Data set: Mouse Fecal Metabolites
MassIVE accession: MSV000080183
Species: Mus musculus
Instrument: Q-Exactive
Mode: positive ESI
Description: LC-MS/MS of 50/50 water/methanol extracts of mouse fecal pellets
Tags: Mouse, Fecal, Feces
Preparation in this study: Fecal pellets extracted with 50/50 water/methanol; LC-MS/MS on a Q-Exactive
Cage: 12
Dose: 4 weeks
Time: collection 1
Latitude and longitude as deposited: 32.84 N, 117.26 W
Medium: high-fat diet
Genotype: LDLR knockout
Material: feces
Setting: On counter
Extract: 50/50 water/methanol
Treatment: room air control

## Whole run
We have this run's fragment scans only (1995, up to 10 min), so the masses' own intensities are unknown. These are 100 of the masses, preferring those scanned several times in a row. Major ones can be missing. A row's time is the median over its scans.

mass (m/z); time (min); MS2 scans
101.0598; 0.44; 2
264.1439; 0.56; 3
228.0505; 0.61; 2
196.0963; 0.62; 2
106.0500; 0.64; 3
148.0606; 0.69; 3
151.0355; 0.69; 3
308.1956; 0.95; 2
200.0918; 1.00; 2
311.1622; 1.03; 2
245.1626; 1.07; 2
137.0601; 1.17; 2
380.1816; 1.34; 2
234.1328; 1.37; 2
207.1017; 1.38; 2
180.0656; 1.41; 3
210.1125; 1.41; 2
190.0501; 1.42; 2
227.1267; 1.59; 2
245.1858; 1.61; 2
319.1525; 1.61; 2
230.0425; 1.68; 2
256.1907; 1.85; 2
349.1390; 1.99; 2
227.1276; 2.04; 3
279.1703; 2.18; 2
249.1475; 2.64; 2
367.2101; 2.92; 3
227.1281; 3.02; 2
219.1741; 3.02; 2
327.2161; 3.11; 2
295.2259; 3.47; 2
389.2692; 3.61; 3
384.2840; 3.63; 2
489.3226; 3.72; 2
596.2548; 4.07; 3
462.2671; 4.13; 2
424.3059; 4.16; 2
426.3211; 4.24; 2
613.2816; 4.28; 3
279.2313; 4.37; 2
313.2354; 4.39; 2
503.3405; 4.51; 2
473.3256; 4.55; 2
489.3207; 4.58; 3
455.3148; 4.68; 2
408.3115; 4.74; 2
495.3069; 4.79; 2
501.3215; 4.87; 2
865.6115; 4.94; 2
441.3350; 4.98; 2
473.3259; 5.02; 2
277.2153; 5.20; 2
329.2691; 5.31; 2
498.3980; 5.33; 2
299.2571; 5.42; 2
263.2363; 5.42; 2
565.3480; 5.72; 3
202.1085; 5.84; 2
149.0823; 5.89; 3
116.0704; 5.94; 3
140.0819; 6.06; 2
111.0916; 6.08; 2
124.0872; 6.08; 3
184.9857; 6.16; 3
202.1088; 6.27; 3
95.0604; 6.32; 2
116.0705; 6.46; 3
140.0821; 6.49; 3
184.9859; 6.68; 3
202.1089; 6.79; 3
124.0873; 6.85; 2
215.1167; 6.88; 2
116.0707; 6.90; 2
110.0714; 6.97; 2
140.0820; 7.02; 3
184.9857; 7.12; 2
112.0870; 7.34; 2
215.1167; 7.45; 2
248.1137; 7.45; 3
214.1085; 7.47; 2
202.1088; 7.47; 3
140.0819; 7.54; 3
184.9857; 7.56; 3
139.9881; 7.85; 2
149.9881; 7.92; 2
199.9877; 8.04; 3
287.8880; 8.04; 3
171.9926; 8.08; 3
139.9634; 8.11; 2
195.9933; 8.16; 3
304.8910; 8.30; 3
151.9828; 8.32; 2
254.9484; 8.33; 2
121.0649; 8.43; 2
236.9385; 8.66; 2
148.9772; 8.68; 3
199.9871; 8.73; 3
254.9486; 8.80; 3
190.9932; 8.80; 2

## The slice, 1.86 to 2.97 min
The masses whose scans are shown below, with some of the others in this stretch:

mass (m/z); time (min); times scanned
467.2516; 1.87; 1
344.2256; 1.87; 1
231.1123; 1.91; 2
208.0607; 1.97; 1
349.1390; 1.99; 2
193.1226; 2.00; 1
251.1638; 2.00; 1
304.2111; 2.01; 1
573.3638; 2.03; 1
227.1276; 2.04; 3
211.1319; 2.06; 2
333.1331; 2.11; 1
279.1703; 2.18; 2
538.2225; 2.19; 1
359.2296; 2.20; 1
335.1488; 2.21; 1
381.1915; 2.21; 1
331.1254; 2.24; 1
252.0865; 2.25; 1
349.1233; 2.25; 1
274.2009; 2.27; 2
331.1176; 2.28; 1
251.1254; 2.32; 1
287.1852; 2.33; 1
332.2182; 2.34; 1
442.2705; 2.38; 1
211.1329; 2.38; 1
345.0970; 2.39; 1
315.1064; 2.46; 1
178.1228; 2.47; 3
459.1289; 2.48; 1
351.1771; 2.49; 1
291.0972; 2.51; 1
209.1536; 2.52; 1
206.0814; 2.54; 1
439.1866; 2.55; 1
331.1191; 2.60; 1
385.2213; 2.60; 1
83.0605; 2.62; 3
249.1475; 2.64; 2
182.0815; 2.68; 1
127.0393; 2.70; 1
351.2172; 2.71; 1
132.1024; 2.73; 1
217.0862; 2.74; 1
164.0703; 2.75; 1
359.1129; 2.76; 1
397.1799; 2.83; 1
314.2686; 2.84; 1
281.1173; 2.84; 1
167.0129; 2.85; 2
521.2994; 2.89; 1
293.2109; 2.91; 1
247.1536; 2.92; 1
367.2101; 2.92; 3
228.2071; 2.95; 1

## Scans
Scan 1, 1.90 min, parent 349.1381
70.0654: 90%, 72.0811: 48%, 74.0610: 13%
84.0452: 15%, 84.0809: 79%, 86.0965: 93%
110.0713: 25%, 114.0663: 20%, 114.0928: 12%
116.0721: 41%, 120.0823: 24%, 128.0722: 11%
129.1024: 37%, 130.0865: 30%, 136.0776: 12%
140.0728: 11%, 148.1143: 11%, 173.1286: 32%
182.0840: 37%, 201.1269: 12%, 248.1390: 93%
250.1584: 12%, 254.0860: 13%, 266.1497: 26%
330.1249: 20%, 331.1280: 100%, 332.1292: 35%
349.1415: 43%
Neutral losses: H2O to 331.1280. Low-mass fragments fit 86.0965 C5H12N+, 84.0809 C5H10N+, 84.0452 C4H6NO+, 74.0610 C3H8NO+, 72.0811 C4H10N+, 70.0654 C4H8N+. Possible markers: 86.0965 (leucine or isoleucine immonium), 84.0809 (lysine or pipecolate immonium), 70.0654 (proline immonium). Formula candidates: C15H22N2NaO6+ 0.13. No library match.

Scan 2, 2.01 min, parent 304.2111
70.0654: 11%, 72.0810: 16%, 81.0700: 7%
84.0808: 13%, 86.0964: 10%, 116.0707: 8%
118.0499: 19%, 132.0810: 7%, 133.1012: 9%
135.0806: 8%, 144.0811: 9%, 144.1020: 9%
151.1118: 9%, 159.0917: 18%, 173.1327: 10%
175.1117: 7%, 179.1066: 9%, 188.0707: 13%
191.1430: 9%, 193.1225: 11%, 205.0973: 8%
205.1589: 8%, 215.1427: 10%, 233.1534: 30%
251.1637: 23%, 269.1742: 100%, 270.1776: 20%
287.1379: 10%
C15H30NO5+; most likely C15H26O5 as [M+NH4]+. No structure assigned. Estimated probability 0.97.
Fragment ions:
  269.1742: C15H25O4+
  251.1637: C15H23O3+
  233.1534: C15H21O2+
  215.1427: C15H19O+
  205.1589: C14H21O+
  193.1225: C12H17O2+
  191.1430: C13H19O+
  175.1117: C12H15O+
  173.1327: C13H17+
  151.1118: C10H15O+
  135.0806: C9H11O+
  133.1012: C10H13+
  81.0700: C6H9+

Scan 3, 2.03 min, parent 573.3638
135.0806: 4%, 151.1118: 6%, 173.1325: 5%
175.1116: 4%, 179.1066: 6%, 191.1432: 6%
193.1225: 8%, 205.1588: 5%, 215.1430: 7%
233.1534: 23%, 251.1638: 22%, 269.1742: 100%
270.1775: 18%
Appears at about the same time as scan 2, and the two masses fit one molecule, C15H26O5, as [M+NH4]+ there and [2M+H]+ here. That would make the ion C30H53O10+.
Fragment ions:
  269.1742: C15H25O4+
  251.1638: C15H23O3+
  233.1534: C15H21O2+
  215.1430: C15H19O+
  205.1588: C14H21O+
  193.1225: C12H17O2+
  191.1432: C13H19O+
  179.1066: C11H15O2+
  175.1116: C12H15O+
  173.1325: C13H17+
  151.1118: C10H15O+
  135.0806: C9H11O+

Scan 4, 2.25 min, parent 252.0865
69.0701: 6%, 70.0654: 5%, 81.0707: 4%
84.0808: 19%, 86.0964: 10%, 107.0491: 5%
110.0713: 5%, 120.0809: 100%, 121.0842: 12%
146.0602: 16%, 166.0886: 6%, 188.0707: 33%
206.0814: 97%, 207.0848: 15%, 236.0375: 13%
[M+H]+ of C12H13NO5, probably n-carboxyacetyl-d-phenylalanine, O=C(O)CC(=O)NC(Cc1ccccc1)C(=O)O. Estimated probability 0.72. Class: Carboxylic acids and derivatives.
Fragment ions:
  206.0814: C11H12NO3+
  188.0707: C11H10NO2+
  146.0602: C9H8NO+
  120.0809: C8H10N+ phenylalanine immonium
  107.0491: C7H7O+
  84.0808: C5H10N+
  81.0707: C6H9+
  70.0654: C4H8N+
  69.0701: C5H9+
Possible structures for C12H13NO5 [M+H]+ (probability):
  n-carboxyacetyl-d-phenylalanine, O=C(O)CC(=O)NC(Cc1ccccc1)C(=O)O 0.72
  none of these 0.28

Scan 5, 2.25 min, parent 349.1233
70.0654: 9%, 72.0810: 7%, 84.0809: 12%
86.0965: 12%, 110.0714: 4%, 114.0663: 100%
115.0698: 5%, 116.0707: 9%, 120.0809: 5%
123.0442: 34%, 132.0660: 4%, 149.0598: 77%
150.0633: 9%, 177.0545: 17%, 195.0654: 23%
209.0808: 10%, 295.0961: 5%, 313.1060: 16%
Low-mass fragments fit 120.0809 C8H10N+, 116.0707 C5H10NO2+, 86.0965 C5H12N+, 84.0809 C5H10N+, 72.0810 C4H10N+, 70.0654 C4H8N+. Formula candidates: C13H21N2O9+ 0.24. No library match.

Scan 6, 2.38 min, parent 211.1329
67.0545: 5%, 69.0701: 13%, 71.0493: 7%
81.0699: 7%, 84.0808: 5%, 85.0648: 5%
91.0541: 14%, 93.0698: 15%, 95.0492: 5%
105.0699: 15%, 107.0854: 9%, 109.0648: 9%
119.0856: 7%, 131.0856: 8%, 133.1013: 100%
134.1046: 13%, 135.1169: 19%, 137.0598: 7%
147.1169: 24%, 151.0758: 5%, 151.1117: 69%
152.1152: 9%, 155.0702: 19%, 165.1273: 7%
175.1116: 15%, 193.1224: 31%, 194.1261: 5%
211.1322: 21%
Neutral formula C12H18O3 ([M+H]+); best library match Jasmonic acid, SMILES CCC=CCC1C(=O)CCC1CC(=O)O. (Fatty Acyls).
Fragment ions:
  211.1322: precursor
  193.1224: C12H17O2+
  175.1116: C12H15O+
  165.1273: C11H17O+
  155.0702: C8H11O3+ from *CC1C(=O)CCC1CC(=O)O
  151.1117: C10H15O+ from *C1CCC(=O)C1CC=CCC
  151.0758: C9H11O2+
  147.1169: C11H15+
  137.0598: C8H9O2+
  133.1013: C10H13+
  131.0856: C10H11+
  119.0856: C9H11+
  109.0648: C7H9O+
  107.0854: C8H11+
  105.0699: C8H9+
  95.0492: C6H7O+
  93.0698: C7H9+
  91.0541: C7H7+
  85.0648: C5H9O+
  81.0699: C6H9+
  71.0493: C4H7O+
  69.0701: C5H9+ from *CC=CCC
  67.0545: C5H7+

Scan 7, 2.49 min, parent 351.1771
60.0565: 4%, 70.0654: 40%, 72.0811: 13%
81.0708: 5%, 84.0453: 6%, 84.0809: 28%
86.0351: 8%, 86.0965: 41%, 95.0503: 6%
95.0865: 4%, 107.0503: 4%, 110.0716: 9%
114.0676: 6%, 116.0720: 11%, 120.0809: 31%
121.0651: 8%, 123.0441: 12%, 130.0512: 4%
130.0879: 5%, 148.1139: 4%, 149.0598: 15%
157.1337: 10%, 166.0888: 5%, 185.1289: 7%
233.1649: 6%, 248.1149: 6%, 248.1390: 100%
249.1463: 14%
Low-mass fragments fit 120.0809 C8H10N+, 116.0720 C5H10NO2+, 95.0503 C6H7O+, 86.0965 C5H12N+, 84.0809 C5H10N+, 84.0453 C4H6NO+, 81.0708 C6H9+, 72.0811 C4H10N+, 70.0654 C4H8N+. Possible markers: 120.0809 (phenylalanine immonium), 86.0965 (leucine or isoleucine immonium), 84.0809 (lysine or pipecolate immonium). No formula scored well. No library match.

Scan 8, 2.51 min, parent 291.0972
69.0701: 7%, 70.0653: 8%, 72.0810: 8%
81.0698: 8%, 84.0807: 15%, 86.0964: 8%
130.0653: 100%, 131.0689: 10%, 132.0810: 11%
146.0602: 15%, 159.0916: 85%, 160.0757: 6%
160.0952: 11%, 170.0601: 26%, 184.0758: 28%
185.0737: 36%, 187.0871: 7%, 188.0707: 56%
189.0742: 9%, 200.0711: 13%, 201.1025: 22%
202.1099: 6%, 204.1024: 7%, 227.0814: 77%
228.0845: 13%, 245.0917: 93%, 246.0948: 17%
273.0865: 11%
[M+H]+ of C14H14N2O5; best candidate, uncertain: Malonyltryptophan, O=C(O)CC(=O)NC(Cc1c[nH]c2ccccc12)C(=O)O. Estimated probability 0.66.
Fragment ions:
  273.0865: C14H13N2O4+
  245.0917: C13H13N2O3+
  227.0814: C13H11N2O2+
  204.1024: C12H14NO2+
  201.1025: C12H13N2O+
  200.0711: C12H10NO2+
  188.0707: C11H10NO2+
  187.0871: C11H11N2O+
  184.0758: C12H10NO+
  170.0601: C11H8NO+
  160.0757: C10H10NO+
  159.0916: C10H11N2+
  146.0602: C9H8NO+
  132.0810: C9H10N+
  130.0653: C9H8N+
  84.0807: C5H10N+
  81.0698: C6H9+
  72.0810: C4H10N+
  70.0653: C4H8N+
  69.0701: C5H9+
Possible structures for C14H14N2O5 [M+H]+ (probability):
  Malonyltryptophan, O=C(O)CC(=O)NC(Cc1c[nH]c2ccccc12)C(=O)O 0.66
  none of these 0.34

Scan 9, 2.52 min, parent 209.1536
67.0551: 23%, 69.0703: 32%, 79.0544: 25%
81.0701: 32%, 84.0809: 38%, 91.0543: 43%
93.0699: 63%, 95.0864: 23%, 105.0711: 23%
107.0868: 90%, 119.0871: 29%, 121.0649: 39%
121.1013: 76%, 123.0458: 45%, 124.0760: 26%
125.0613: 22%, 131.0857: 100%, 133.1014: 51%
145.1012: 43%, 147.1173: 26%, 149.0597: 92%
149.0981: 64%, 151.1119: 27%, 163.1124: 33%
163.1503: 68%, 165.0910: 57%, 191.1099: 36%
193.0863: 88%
Neutral losses: C2H6O to 163.1124. Low-mass fragments fit 147.1173 C11H15+, 133.1014 C10H13+, 121.1013 C9H13+, 107.0868 C8H11+, 105.0711 C8H9+, 95.0864 C7H11+, 93.0699 C7H9+, 91.0543 C7H7+, 81.0701 C6H9+, 79.0544 C6H7+, 69.0703 C5H9+, 67.0551 C5H7+. Possible markers: 91.0543 (benzyl or tropylium). No formula scored well. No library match.

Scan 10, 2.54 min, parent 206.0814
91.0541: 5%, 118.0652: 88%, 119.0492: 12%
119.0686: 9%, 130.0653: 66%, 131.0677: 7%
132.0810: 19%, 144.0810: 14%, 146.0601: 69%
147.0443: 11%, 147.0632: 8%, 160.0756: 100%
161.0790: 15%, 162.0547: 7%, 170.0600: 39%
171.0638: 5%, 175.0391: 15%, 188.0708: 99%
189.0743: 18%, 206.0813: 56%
Putatively Indolelactic acid (C11H11NO3, [M+H]+): O=C(O)C(O)Cc1c[nH]c2ccccc12.
Fragment ions:
  206.0813: precursor
  188.0708: C11H10NO2+
  170.0600: C11H8NO+
  160.0756: C10H10NO+
  146.0601: C9H8NO+
  144.0810: C10H10N+
  132.0810: C9H10N+ from *Cc1c[nH]c2ccccc12
  130.0653: C9H8N+ indolylmethyl (quinolinium)
  118.0652: C8H8N+ from *c1c[nH]c2ccccc12

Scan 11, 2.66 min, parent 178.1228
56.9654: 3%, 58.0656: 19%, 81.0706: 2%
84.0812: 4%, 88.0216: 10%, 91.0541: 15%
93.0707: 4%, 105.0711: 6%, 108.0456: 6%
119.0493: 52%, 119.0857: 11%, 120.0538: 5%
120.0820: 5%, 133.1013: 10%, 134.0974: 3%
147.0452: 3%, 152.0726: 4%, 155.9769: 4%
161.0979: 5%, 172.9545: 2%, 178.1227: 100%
Ion formula C11H16NO+; adduct and structure open. Estimated probability 1.00.
Fragment ions:
  178.1227: precursor
  134.0974: C9H12N+
  133.1013: C10H13+
  120.0820: C8H10N+
  119.0857: C9H11+
  119.0493: C8H7O+
  108.0456: C6H6NO+
  105.0711: C8H9+
  93.0707: C7H9+
  91.0541: C7H7+
  84.0812: C5H10N+
  81.0706: C6H9+
  58.0656: C3H8N+
Possible structures for C11H16NO [M]+ (probability):
  (3-formylphenyl)methyl-trimethylazanium, C[N+](C)(C)Cc1cccc(C=O)c1 0.08
  (2-formylphenyl)methyl-trimethylazanium, C[N+](C)(C)Cc1ccccc1C=O 0.05
  none of these 0.87

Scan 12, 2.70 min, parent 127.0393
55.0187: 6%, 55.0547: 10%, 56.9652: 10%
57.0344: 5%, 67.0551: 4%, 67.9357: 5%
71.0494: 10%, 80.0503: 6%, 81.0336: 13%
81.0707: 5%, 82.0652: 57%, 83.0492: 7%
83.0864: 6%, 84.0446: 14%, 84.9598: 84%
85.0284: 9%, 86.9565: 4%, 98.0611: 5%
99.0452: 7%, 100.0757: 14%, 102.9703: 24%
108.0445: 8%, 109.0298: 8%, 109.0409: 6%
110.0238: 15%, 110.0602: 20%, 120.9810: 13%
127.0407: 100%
Neutral losses: C2H2O to 85.0284, CH2O2 to 81.0336. Low-mass fragments fit 99.0452 C5H7O2+, 85.0284 C4H5O2+, 57.0344 C3H5O+, 55.0547 C4H7+, 55.0187 C3H3O+. No formula scored well. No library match.

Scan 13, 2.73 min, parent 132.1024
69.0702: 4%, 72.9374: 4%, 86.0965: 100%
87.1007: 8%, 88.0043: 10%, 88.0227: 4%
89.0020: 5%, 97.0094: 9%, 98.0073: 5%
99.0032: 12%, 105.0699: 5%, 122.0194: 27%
C6H14NO2+; most likely C6H13NO2 as [M+H]+. No structure assigned. Estimated probability 0.99. Class: Carboxylic acids and derivatives.
Fragment ions:
  86.0965: C5H12N+
  69.0702: C5H9+
Possible structures for C6H13NO2 [M+H]+ (probability):
  Leucine, CC(C)CC(N)C(=O)O 0.33
  Isoleucine, CCC(C)C(N)C(=O)O 0.08
  none of these 0.59

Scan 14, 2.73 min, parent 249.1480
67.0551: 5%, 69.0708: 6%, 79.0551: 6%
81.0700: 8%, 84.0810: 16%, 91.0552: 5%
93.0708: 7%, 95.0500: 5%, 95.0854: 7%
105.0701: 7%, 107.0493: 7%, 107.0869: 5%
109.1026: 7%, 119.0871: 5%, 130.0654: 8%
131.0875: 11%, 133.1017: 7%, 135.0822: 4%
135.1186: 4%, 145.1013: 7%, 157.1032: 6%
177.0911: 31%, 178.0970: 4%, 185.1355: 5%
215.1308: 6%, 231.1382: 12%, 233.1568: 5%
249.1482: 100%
Neutral losses: H2O to 231.1382. Low-mass fragments fit 145.1013 C11H13+, 133.1017 C10H13+, 107.0869 C8H11+, 105.0701 C8H9+, 95.0854 C7H11+, 95.0500 C6H7O+, 93.0708 C7H9+, 91.0552 C7H7+, 84.0810 C5H10N+, 81.0700 C6H9+, 79.0551 C6H7+, 69.0708 C5H9+, 67.0551 C5H7+. Possible markers: 91.0552 (benzyl or tropylium), 84.0810 (lysine or pipecolate immonium). No formula scored well. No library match.

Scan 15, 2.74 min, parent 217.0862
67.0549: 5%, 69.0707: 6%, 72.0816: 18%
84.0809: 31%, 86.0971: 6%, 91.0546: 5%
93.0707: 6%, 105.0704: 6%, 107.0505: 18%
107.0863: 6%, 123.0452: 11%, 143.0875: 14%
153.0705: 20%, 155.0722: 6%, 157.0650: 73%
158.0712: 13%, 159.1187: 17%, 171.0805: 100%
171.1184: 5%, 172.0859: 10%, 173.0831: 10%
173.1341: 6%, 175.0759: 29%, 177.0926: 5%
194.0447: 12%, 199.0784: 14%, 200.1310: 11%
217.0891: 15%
Neutral losses: C2H2O to 175.0759, CH2O2 to 171.0805, C2H4O2 to 157.0650, CH2O2 + H2O to 153.0705. Low-mass fragments fit 123.0452 C7H7O2+, 107.0863 C8H11+, 107.0505 C7H7O+, 105.0704 C8H9+, 93.0707 C7H9+, 91.0546 C7H7+, 86.0971 C5H12N+, 84.0809 C5H10N+, 72.0816 C4H10N+, 69.0707 C5H9+. Possible markers: 84.0809 (lysine or pipecolate immonium). No formula scored well. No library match.

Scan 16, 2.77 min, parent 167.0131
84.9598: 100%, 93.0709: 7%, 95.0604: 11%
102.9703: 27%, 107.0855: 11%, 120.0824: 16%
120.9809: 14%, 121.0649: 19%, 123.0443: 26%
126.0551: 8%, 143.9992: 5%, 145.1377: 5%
Likely calcium adduct ion: CaC5H7N2O2+. This scan alone may not settle the call. Estimated probability 0.87.

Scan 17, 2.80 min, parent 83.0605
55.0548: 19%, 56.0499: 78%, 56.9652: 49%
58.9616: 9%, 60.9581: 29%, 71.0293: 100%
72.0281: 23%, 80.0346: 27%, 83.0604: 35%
Ion formula C4H7N2+; adduct and structure open. This scan alone may not settle the call. Much of the strong signal is not assigned to this ion.

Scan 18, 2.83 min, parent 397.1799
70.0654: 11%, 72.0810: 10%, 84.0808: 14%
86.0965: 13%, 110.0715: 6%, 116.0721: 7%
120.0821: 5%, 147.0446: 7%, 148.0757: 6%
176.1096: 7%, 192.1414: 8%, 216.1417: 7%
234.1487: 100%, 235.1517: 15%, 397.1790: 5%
Ion formula probably C19H29N2O5S+. Estimated probability 0.81. Class: Carboxylic acids and derivatives.
Fragment ions:
  397.1790: precursor
  234.1487: C14H20NO2+
  216.1417: C11H22NOS+
  192.1414: C9H22NOS+
  176.1096: C8H18NOS+
  148.0757: C9H10NO+
  147.0446: C9H7O2+
  120.0821: C8H10N+
  86.0965: C5H12N+
  84.0808: C5H10N+
  72.0810: C4H10N+
  70.0654: C4H8N+

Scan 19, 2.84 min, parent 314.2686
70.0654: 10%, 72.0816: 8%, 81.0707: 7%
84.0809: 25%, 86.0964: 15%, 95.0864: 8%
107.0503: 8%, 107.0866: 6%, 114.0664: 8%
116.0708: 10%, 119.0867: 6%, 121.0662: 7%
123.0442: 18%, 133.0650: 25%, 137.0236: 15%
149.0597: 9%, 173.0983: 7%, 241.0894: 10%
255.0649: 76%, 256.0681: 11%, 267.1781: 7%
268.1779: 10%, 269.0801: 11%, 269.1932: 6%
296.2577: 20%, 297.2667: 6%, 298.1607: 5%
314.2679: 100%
Ion formula probably C18H36NO3+. Estimated probability 0.84.
Fragment ions:
  314.2679: precursor
  296.2577: C18H34NO2+
  133.0650: C9H9O+
  123.0442: C7H7O2+
  121.0662: C8H9O+
  119.0867: C9H11+
  116.0708: C5H10NO2+
  107.0866: C8H11+
  107.0503: C7H7O+
  95.0864: C7H11+
  86.0964: C5H12N+
  84.0809: C5H10N+
  81.0707: C6H9+
  72.0816: C4H10N+
  70.0654: C4H8N+

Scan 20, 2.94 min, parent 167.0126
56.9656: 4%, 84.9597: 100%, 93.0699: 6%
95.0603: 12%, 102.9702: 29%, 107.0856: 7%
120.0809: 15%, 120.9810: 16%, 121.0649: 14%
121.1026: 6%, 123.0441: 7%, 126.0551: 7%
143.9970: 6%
Likely calcium adduct ion: CaC5H7N2O2+. This scan alone may not settle the call. Estimated probability 0.87.

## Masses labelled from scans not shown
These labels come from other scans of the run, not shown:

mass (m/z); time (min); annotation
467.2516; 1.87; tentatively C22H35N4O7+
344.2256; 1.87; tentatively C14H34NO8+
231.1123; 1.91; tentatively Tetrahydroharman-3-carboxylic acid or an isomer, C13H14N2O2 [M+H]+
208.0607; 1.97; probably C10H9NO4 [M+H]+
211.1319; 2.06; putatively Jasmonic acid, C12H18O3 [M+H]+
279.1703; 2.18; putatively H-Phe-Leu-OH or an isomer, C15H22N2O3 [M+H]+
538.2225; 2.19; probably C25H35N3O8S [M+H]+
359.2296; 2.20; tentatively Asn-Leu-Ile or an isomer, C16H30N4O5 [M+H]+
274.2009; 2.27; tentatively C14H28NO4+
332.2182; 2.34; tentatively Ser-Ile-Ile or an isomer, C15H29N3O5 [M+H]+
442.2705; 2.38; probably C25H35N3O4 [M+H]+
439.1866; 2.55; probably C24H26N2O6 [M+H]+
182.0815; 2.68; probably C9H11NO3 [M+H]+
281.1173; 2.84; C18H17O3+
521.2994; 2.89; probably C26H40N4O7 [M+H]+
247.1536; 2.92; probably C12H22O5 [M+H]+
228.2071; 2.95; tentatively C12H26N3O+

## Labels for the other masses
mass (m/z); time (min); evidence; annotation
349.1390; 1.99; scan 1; unknown
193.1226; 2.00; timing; probably [M+H-H2O]+ of the molecule that gives 211.1319 (putatively Jasmonic acid)
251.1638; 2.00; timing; probably [M+H-2H2O]+ of the molecule that gives 304.2111 (C15H26O5)
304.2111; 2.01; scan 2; probably C15H26O5 [M+NH4]+
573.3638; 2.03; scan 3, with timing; probably [2M+H]+ of the molecule that gives 304.2111 (C15H26O5)
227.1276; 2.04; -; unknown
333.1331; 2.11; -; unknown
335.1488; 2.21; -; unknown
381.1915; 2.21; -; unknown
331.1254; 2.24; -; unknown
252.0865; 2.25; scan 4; likely n-carboxyacetyl-d-phenylalanine, C12H13NO5 [M+H]+
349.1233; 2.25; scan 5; unknown
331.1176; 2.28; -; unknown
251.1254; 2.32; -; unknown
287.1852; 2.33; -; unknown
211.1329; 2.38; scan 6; putatively Jasmonic acid, C12H18O3 [M+H]+
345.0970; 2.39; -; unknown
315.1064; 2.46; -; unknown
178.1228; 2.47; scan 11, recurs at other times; C11H16NO+ (perhaps background, or a peak's tail)
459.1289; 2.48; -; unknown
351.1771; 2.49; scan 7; unknown
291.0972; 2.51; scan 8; tentatively Malonyltryptophan, C14H14N2O5 [M+H]+
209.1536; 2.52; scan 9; unknown
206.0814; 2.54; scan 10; putatively Indolelactic acid, C11H11NO3 [M+H]+
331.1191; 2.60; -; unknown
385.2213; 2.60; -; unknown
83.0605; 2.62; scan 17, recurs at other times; probably C4H7N2+ (the spectrum may be mixed) (perhaps background, or a peak's tail)
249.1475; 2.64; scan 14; unknown
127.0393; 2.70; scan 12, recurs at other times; unknown (perhaps background, or a peak's tail)
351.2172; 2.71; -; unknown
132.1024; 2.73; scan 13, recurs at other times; probably C6H13NO2 [M+H]+ (perhaps background, or a peak's tail)
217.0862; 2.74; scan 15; unknown
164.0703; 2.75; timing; probably [M+H-H2O]+ of the molecule that gives 182.0815 (C9H11NO3)
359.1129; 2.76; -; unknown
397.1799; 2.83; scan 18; tentatively C19H29N2O5S+
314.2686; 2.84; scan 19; tentatively C18H36NO3+
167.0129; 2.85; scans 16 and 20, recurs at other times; probably a calcium adduct ion (perhaps background, or a peak's tail)
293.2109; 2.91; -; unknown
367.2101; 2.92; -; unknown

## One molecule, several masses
- At 2.01 min, 3 masses probably come from one molecule, C15H26O5: 304.2111 [M+NH4]+, 251.1638 [M+H-2H2O]+ and 573.3638 [2M+H]+.
- At 2.06 min, 2 masses probably come from one molecule, putatively Jasmonic acid (C12H18O3): 211.1319 [M+H]+ and 193.1226 [M+H-H2O]+.
- At 2.68 min, 2 masses probably come from one molecule, C9H11NO3: 182.0815 [M+H]+ and 164.0703 [M+H-H2O]+.